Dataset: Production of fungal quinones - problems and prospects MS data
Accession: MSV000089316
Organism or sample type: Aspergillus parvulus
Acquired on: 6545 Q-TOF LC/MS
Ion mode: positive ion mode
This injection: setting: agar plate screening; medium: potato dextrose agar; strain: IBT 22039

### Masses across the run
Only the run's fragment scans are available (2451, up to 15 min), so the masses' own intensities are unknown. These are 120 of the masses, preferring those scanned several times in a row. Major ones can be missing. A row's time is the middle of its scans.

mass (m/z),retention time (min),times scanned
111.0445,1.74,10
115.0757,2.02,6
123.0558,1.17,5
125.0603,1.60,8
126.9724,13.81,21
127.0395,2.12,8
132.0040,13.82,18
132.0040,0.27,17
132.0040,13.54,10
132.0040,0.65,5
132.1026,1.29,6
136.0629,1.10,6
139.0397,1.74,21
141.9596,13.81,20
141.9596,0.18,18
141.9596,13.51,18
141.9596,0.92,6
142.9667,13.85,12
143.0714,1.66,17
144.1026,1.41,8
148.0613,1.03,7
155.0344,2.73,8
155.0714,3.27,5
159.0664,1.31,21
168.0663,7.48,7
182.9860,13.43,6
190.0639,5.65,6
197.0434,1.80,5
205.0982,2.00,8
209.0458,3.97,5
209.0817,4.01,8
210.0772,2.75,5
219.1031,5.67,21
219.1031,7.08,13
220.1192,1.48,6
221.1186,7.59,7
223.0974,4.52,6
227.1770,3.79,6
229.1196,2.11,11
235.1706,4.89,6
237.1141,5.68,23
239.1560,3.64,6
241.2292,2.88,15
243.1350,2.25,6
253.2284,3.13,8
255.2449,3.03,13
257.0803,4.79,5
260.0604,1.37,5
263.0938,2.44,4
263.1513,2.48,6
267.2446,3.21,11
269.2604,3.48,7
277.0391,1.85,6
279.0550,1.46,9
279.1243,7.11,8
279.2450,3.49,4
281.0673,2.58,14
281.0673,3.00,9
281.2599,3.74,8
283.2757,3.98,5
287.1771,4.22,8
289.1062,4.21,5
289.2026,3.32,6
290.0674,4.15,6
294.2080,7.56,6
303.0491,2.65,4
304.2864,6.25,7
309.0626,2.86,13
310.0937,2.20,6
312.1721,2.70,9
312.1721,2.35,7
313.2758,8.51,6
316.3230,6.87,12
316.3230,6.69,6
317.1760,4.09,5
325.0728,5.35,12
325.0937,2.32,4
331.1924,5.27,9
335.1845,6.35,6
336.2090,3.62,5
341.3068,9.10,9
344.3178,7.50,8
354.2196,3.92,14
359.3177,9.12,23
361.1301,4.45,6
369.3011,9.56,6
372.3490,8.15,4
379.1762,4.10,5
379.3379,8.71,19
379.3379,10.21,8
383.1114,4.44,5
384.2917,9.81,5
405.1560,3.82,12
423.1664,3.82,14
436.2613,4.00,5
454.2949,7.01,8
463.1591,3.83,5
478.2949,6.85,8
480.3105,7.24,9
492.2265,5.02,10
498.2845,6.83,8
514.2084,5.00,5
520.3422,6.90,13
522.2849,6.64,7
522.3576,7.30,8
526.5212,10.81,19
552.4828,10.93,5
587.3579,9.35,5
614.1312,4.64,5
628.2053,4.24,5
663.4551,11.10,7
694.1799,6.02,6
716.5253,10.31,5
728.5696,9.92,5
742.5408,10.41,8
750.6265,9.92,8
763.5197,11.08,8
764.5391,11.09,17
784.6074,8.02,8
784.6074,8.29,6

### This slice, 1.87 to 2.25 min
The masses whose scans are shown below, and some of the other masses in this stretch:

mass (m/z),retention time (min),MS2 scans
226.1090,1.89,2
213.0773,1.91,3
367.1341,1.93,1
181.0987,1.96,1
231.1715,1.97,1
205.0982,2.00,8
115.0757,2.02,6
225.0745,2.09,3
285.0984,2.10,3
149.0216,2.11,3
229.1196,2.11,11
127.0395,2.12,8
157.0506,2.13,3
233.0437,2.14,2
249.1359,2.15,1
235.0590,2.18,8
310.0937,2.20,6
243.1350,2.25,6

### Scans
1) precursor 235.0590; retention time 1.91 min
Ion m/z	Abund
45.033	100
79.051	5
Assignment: Ion C10H12NaO5+, likely [M+Na]+ of C10H12O5; structure open. This ion alone may not settle the call.
Peak formulas, by exact mass:
  45.033 C2H5O+

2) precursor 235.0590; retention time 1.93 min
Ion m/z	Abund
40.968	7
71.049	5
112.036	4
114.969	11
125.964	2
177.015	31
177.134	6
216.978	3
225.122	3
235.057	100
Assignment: Best ion formula, uncertain: C10H12NaO5+.
Peak formulas, by exact mass:
  71.049 C4H7O+
  177.015 C7H6NaO4+ loss of C3H6O
  235.057 C10H12NaO5+ precursor

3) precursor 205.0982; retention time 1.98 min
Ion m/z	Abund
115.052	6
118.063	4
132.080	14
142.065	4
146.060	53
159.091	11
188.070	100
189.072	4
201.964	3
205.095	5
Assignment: Level 2: Tryptophan | C11H12N2O2 | [M+H]+ | NC(Cc1c[nH]c2ccccc12)C(=O)O Alternative with the same formula: O=C(O)CNCc1c[nH]c2ccccc12. Compound class: Organoheterocyclic compounds / Indoles and derivatives.
Peak formulas, by exact mass:
  132.080 C9H10N+ loss of C2H3NO2
  142.065 C10H8N+ loss of CH5NO2
  146.060 C9H8NO+ loss of C2H5NO
  159.091 C10H11N2+ loss of CH2O2
  188.070 C11H10NO2+ loss of NH3
  205.095 C11H13N2O2+ precursor

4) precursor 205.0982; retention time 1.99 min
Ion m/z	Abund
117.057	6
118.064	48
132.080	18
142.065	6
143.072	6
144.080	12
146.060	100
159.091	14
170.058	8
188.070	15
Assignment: C11H12N2O2, seen as [M+H]+. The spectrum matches Tryptophan, NC(Cc1c[nH]c2ccccc12)C(=O)O (MSI level 2). Compound class: Organoheterocyclic compounds / Indoles and derivatives.
Peak formulas, by exact mass:
  118.064 C8H8N+ (*c1c[nH]c2ccccc12)
  132.080 C9H10N+ (*Cc1c[nH]c2ccccc12)
  142.065 C10H8N+ loss of CH5NO2
  144.080 C10H10N+ loss of CH3NO2
  146.060 C9H8NO+ loss of C2H5NO
  159.091 C10H11N2+ tryptophan immonium
  170.058 C11H8NO+ loss of H2O + NH3
  188.070 C11H10NO2+ loss of NH3

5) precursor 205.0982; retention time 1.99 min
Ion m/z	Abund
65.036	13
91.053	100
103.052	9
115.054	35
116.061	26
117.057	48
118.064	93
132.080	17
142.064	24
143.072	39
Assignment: Ion C11H13N2O2+, likely [M+H]+ of C11H12N2O2; structure open.
Peak formulas, by exact mass:
  91.053 C7H7+
  115.054 C9H7+ loss of C2H6N2O2
  116.061 C9H8+•
  117.057 C8H7N+•
  118.064 C8H8N+ loss of C3H5NO2
  132.080 C9H10N+ loss of C2H3NO2
  142.064 C10H8N+ loss of CH5NO2
  143.072 C10H9N+•

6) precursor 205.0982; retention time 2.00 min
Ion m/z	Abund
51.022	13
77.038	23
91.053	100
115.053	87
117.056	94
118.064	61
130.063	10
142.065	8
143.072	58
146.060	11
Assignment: Ion C11H13N2O2+, likely [M+H]+ of C11H12N2O2; structure open.
Peak formulas, by exact mass:
  51.022 C4H3+
  77.038 C6H5+
  91.053 C7H7+
  115.053 C9H7+ loss of C2H6N2O2
  117.056 C8H7N+•
  118.064 C8H8N+ loss of C3H5NO2
  142.065 C10H8N+ loss of CH5NO2
  143.072 C10H9N+•

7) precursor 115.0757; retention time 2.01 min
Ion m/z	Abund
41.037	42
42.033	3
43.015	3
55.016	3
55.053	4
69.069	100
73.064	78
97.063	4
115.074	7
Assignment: Ion C6H11O2+, likely [M+H]+ of C6H10O2; structure open. Likely class: Lactones.
Chance of each structure for C6H10O2 [M+H]+:
  38% Caprolactone, O=C1CCCCCO1
  7% 5-Hexanolide, CC1CCCC(=O)O1
  5% Gamma-Caprolactone, CCC1CCC(=O)O1
  50% other
Peak formulas, by exact mass:
  69.069 C5H9+ loss of CH2O2
  73.064 C4H9O+ loss of C2H2O
  115.074 C6H11O2+ precursor

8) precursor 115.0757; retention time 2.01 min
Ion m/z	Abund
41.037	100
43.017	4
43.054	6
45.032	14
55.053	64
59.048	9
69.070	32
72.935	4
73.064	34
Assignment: Ion C6H11O2+, likely [M+H]+ of C6H10O2; structure open.
Peak formulas, by exact mass:
  41.037 C3H5+ loss of C3H6O2
  43.017 C2H3O+ loss of C4H8O
  43.054 C3H7+ loss of C3H4O2
  45.032 C2H5O+ loss of C4H6O
  59.048 C3H7O+ loss of C3H4O
  69.070 C5H9+ loss of CH2O2
  73.064 C4H9O+ loss of C2H2O

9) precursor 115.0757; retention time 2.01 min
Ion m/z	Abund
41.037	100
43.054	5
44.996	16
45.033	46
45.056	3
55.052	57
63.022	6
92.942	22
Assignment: [M+H]+ of C6H10O2; a weak lead is Gamma-Caprolactone, CCC1CCC(=O)O1 or something close to it.
Chance of each structure for C6H10O2 [M+H]+:
  33% Gamma-Caprolactone, CCC1CCC(=O)O1
  6% Caprolactone, O=C1CCCCCO1
  4% Cyclopentanecarboxylic acid, O=C(O)C1CCCC1
  57% other
Peak formulas, by exact mass:
  41.037 C3H5+ loss of C3H6O2
  43.054 C3H7+ loss of C3H4O2
  44.996 CHO2+ loss of C5H10
  45.033 C2H5O+ loss of C4H6O
  63.022 C5H3+

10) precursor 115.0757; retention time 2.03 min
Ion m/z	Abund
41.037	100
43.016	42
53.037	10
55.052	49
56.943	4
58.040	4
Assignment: Ion formula C6H11O2+; adduct and structure open. This scan alone may not settle the call.

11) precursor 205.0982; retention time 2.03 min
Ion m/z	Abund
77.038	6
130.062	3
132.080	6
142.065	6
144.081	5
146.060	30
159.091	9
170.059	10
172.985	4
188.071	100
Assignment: Ion formula C11H13N2O2+; adduct and structure open. This scan alone may not settle the call.

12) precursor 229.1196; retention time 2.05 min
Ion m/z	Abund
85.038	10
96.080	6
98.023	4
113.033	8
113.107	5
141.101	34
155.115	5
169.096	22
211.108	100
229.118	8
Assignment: Ion C10H17N2O4+, likely [M+H]+ of C10H16N2O4; structure open. Likely class: Carboxylic acids and derivatives.
Chance of each structure for C10H16N2O4 [M+H]+:
  21% CC(C)CC1NC(=O)C(CC(=O)O)NC1=O
  4% 2-(5-butan-2-yl-3,6-dioxopiperazin-2-yl)acetic acid, CCC(C)C1NC(=O)C(CC(=O)O)NC1=O (in silico)
  75% other
Peak formulas, by exact mass:
  96.080 C6H10N+
  98.023 C4H4NO2+
  113.033 C4H5N2O2+
  113.107 C6H13N2+
  141.101 C7H13N2O+ loss of C3H4O3
  169.096 C8H13N2O2+ loss of C2H4O2
  211.108 C10H15N2O3+ loss of H2O
  229.118 C10H17N2O4+ precursor

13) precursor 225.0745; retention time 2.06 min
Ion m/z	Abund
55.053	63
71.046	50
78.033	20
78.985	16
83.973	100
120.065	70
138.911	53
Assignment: By mass alone: 120.065 C4H10NO3+, 78.033 C5H4N+.

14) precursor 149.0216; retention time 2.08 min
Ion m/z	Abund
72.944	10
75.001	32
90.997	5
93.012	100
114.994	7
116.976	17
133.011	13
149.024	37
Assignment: Ion formula C6H6NaO3+; adduct and structure open. This ion alone may not settle the call. Some main peaks are unassigned, so the spectrum may be mixed.

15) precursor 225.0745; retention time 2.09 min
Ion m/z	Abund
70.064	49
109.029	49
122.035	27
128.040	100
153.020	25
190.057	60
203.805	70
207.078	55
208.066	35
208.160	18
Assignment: By mass alone: 70.064 C4H8N+. Often a marker: 70.064 (proline immonium); isomers are possible.

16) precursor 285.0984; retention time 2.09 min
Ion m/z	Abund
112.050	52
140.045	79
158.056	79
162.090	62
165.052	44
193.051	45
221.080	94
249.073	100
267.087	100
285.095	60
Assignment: Best ion formula, uncertain: C13H17O7+.
Peak formulas, by exact mass:
  140.045 C7H8O3+•
  165.052 C9H9O3+
  221.080 C12H13O4+ loss of CH2O2 + H2O
  249.073 C13H13O5+ loss of 2 H2O
  285.095 C13H17O7+ precursor

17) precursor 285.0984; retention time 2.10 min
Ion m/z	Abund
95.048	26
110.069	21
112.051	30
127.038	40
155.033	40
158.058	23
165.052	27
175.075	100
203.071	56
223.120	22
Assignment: Best ion formula, uncertain: C13H17O7+.
Peak formulas, by exact mass:
  95.048 C6H7O+
  127.038 C6H7O3+
  155.033 C7H7O4+
  175.075 C11H11O2+

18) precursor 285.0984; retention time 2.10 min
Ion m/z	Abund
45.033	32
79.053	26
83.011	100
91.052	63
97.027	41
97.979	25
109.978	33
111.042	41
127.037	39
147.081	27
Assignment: Best ion formula, uncertain: C13H17O7+.
Peak formulas, by exact mass:
  45.033 C2H5O+
  79.053 C6H7+
  83.011 C4H3O2+
  111.042 C6H7O2+
  127.037 C6H7O3+

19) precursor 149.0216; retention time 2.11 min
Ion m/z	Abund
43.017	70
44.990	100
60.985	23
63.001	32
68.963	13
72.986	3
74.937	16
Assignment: Ion formula C6H6NaO3+; adduct and structure open. This ion alone may not settle the call. Some main peaks are unassigned, so the spectrum may be mixed.

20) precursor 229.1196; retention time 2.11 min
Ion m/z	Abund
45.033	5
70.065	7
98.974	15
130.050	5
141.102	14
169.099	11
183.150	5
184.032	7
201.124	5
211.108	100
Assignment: Ion formula C10H17N2O4+; adduct and structure open. This scan alone may not settle the call.

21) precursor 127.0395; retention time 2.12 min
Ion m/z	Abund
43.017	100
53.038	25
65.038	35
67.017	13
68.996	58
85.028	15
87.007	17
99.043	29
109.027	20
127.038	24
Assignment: Ion formula C6H7O3+; adduct and structure open. Likely class: Pyrans.
Peak formulas, by exact mass:
  43.017 C2H3O+ loss of C4H4O2
  53.038 C4H5+ loss of C2H2O3
  65.038 C5H5+ loss of CH2O3
  67.017 C4H3O+ loss of C2H4O2
  68.996 C3HO2+ loss of C3H6O
  85.028 C4H5O2+ loss of C2H2O
  87.007 C3H3O3+ loss of C3H4
  99.043 C5H7O2+ loss of CO
  109.027 C6H5O2+ loss of H2O
  127.038 C6H7O3+ precursor

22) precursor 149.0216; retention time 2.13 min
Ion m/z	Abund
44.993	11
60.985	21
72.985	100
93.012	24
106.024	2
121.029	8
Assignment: Ion formula C6H6NaO3+; adduct and structure open. This ion alone may not settle the call. Some main peaks are unassigned, so the spectrum may be mixed.

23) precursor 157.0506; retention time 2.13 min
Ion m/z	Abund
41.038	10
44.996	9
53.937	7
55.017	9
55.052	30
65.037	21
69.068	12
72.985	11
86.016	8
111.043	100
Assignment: Ion C7H9O4+, likely [M+H]+ of C7H8O4; structure open. This scan alone may not settle the call.
Peak formulas, by exact mass:
  41.038 C3H5+
  44.996 CHO2+
  55.017 C3H3O+
  111.043 C6H7O2+ loss of CH2O2

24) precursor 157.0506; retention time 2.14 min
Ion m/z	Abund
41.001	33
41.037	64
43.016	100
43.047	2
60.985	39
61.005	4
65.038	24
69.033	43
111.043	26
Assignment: Best ion formula, uncertain: C7H9O4+.

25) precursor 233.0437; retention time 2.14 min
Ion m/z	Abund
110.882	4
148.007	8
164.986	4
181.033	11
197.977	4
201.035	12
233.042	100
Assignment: Ion formula C5H14O8P+; adduct and structure open. This scan alone may not settle the call.

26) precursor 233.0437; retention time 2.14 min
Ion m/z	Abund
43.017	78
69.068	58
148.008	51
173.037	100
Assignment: Ion formula C5H14O8P+; adduct and structure open. This scan alone may not settle the call. Some main peaks are unassigned, so the spectrum may be mixed.

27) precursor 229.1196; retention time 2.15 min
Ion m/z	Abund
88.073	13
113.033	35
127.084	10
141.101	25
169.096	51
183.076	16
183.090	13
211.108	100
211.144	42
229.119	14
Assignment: Ion formula C10H17N2O4+; adduct and structure open. This scan alone may not settle the call.

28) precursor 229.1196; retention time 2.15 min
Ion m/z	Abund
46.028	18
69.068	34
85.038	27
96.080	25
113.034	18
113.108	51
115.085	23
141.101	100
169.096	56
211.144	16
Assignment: Best ion formula, uncertain: C10H17N2O4+.
Peak formulas, by exact mass:
  46.028 CH4NO+
  85.038 C3H5N2O+
  96.080 C6H10N+
  113.034 C4H5N2O2+
  115.085 C5H11N2O+
  141.101 C7H13N2O+ loss of C3H4O3
  169.096 C8H13N2O2+ loss of C2H4O2

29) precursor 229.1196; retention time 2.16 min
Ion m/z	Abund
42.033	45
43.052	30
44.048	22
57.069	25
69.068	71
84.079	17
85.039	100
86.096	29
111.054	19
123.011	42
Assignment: Ion C10H17N2O4+, likely [M+H]+ of C10H16N2O4; structure open. Likely class: Carboxylic acids and derivatives.
Chance of each structure for C10H16N2O4 [M+H]+:
  13% CC(C)CC1NC(=O)C(CC(=O)O)NC1=O
  87% other
Peak formulas, by exact mass:
  42.033 C2H4N+
  44.048 C2H6N+
  57.069 C4H9+
  85.039 C3H5N2O+
  86.096 C5H12N+
  111.054 C5H7N2O+

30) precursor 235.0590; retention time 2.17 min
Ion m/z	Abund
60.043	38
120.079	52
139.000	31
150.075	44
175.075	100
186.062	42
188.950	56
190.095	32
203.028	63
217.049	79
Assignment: Best ion formula, uncertain: C10H12NaO5+. This ion alone may not settle the call. Some main peaks are unassigned, so the spectrum may be mixed.

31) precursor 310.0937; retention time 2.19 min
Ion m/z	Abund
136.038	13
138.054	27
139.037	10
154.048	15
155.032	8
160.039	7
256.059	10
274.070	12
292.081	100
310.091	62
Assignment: Ion C14H16NO7+, likely [M+H]+ of C14H15NO7; structure open. Likely class: Benzene and substituted derivatives.
Peak formulas, by exact mass:
  136.038 C7H6NO2+
  138.054 C7H8NO2+
  139.037 C7H7O3+
  154.048 C7H8NO3+
  155.032 C7H7O4+
  256.059 C14H10NO4+ loss of 3 H2O
  274.070 C14H12NO5+ loss of 2 H2O
  292.081 C14H14NO6+ loss of H2O
  310.091 C14H16NO7+ precursor

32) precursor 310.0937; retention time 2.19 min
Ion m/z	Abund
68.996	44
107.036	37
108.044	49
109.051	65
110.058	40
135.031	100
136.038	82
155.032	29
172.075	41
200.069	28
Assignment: Best ion formula, uncertain: C14H16NO7+.
Peak formulas, by exact mass:
  68.996 C3HO2+
  107.036 C6H5NO+•
  108.044 C6H6NO+
  109.051 C6H7NO+•
  135.031 C7H5NO2+•
  136.038 C7H6NO2+
  155.032 C7H7O4+
  172.075 C11H10NO+
  200.069 C12H10NO2+

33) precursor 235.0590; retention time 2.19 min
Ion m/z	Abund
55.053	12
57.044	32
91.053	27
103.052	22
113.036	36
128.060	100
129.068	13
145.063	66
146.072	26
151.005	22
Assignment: Best ion formula, uncertain: C10H12NaO5+.
Peak formulas, by exact mass:
  91.053 C7H7+

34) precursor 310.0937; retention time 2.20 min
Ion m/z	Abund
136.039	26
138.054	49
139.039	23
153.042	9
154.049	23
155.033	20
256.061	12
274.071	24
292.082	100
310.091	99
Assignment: Best ion formula, uncertain: C14H16NO7+. This scan alone may not settle the call.

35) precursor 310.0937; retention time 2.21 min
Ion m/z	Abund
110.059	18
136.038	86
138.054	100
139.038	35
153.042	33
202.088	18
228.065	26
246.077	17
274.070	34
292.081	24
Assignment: Ion C14H16NO7+, likely [M+H]+ of C14H15NO7; structure open. Likely class: Benzene and substituted derivatives.
Peak formulas, by exact mass:
  110.059 C6H8NO+
  136.038 C7H6NO2+
  138.054 C7H8NO2+
  139.038 C7H7O3+
  153.042 C7H7NO3+•
  228.065 C13H10NO3+
  274.070 C14H12NO5+ loss of 2 H2O
  292.081 C14H14NO6+ loss of H2O

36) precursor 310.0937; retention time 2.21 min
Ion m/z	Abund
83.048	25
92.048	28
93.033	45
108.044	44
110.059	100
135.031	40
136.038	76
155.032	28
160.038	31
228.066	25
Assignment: Best ion formula, uncertain: C14H16NO7+.
Peak formulas, by exact mass:
  83.048 C5H7O+
  92.048 C6H6N+
  93.033 C6H5O+
  108.044 C6H6NO+
  110.059 C6H8NO+
  135.031 C7H5NO2+•
  136.038 C7H6NO2+
  155.032 C7H7O4+
  160.038 C9H6NO2+

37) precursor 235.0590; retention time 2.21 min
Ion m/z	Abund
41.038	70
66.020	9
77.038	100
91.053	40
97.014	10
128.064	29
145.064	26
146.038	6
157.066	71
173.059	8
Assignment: Best ion formula, uncertain: C10H12NaO5+. This ion alone may not settle the call.
Peak formulas, by exact mass:
  41.038 C3H5+
  77.038 C6H5+
  91.053 C7H7+

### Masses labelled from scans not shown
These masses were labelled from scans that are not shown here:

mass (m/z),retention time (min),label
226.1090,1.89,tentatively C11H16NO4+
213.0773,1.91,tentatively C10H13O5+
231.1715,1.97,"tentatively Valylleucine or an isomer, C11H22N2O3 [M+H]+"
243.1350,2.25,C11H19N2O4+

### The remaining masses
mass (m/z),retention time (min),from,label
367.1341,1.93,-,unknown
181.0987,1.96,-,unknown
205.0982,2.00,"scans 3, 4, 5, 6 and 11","putatively Tryptophan or an isomer, C11H12N2O2 [M+H]+"
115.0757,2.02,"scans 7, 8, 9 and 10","tentatively Gamma-Caprolactone or an isomer, C6H10O2 [M+H]+"
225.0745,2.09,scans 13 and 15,unknown
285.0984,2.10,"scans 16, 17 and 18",tentatively C13H17O7+
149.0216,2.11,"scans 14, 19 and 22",probably C6H6NaO3+ (the spectrum may be mixed)
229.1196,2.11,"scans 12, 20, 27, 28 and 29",probably C10H16N2O4 [M+H]+
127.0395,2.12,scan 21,C6H7O3+
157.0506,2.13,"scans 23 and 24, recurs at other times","probably C7H8O4 [M+H]+ (perhaps background, or a peak's tail)"
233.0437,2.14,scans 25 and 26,probably C5H14O8P+
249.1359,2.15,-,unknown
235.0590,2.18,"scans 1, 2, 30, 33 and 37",probably C10H12O5 [M+Na]+
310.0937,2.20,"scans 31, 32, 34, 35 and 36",probably C14H15NO7 [M+H]+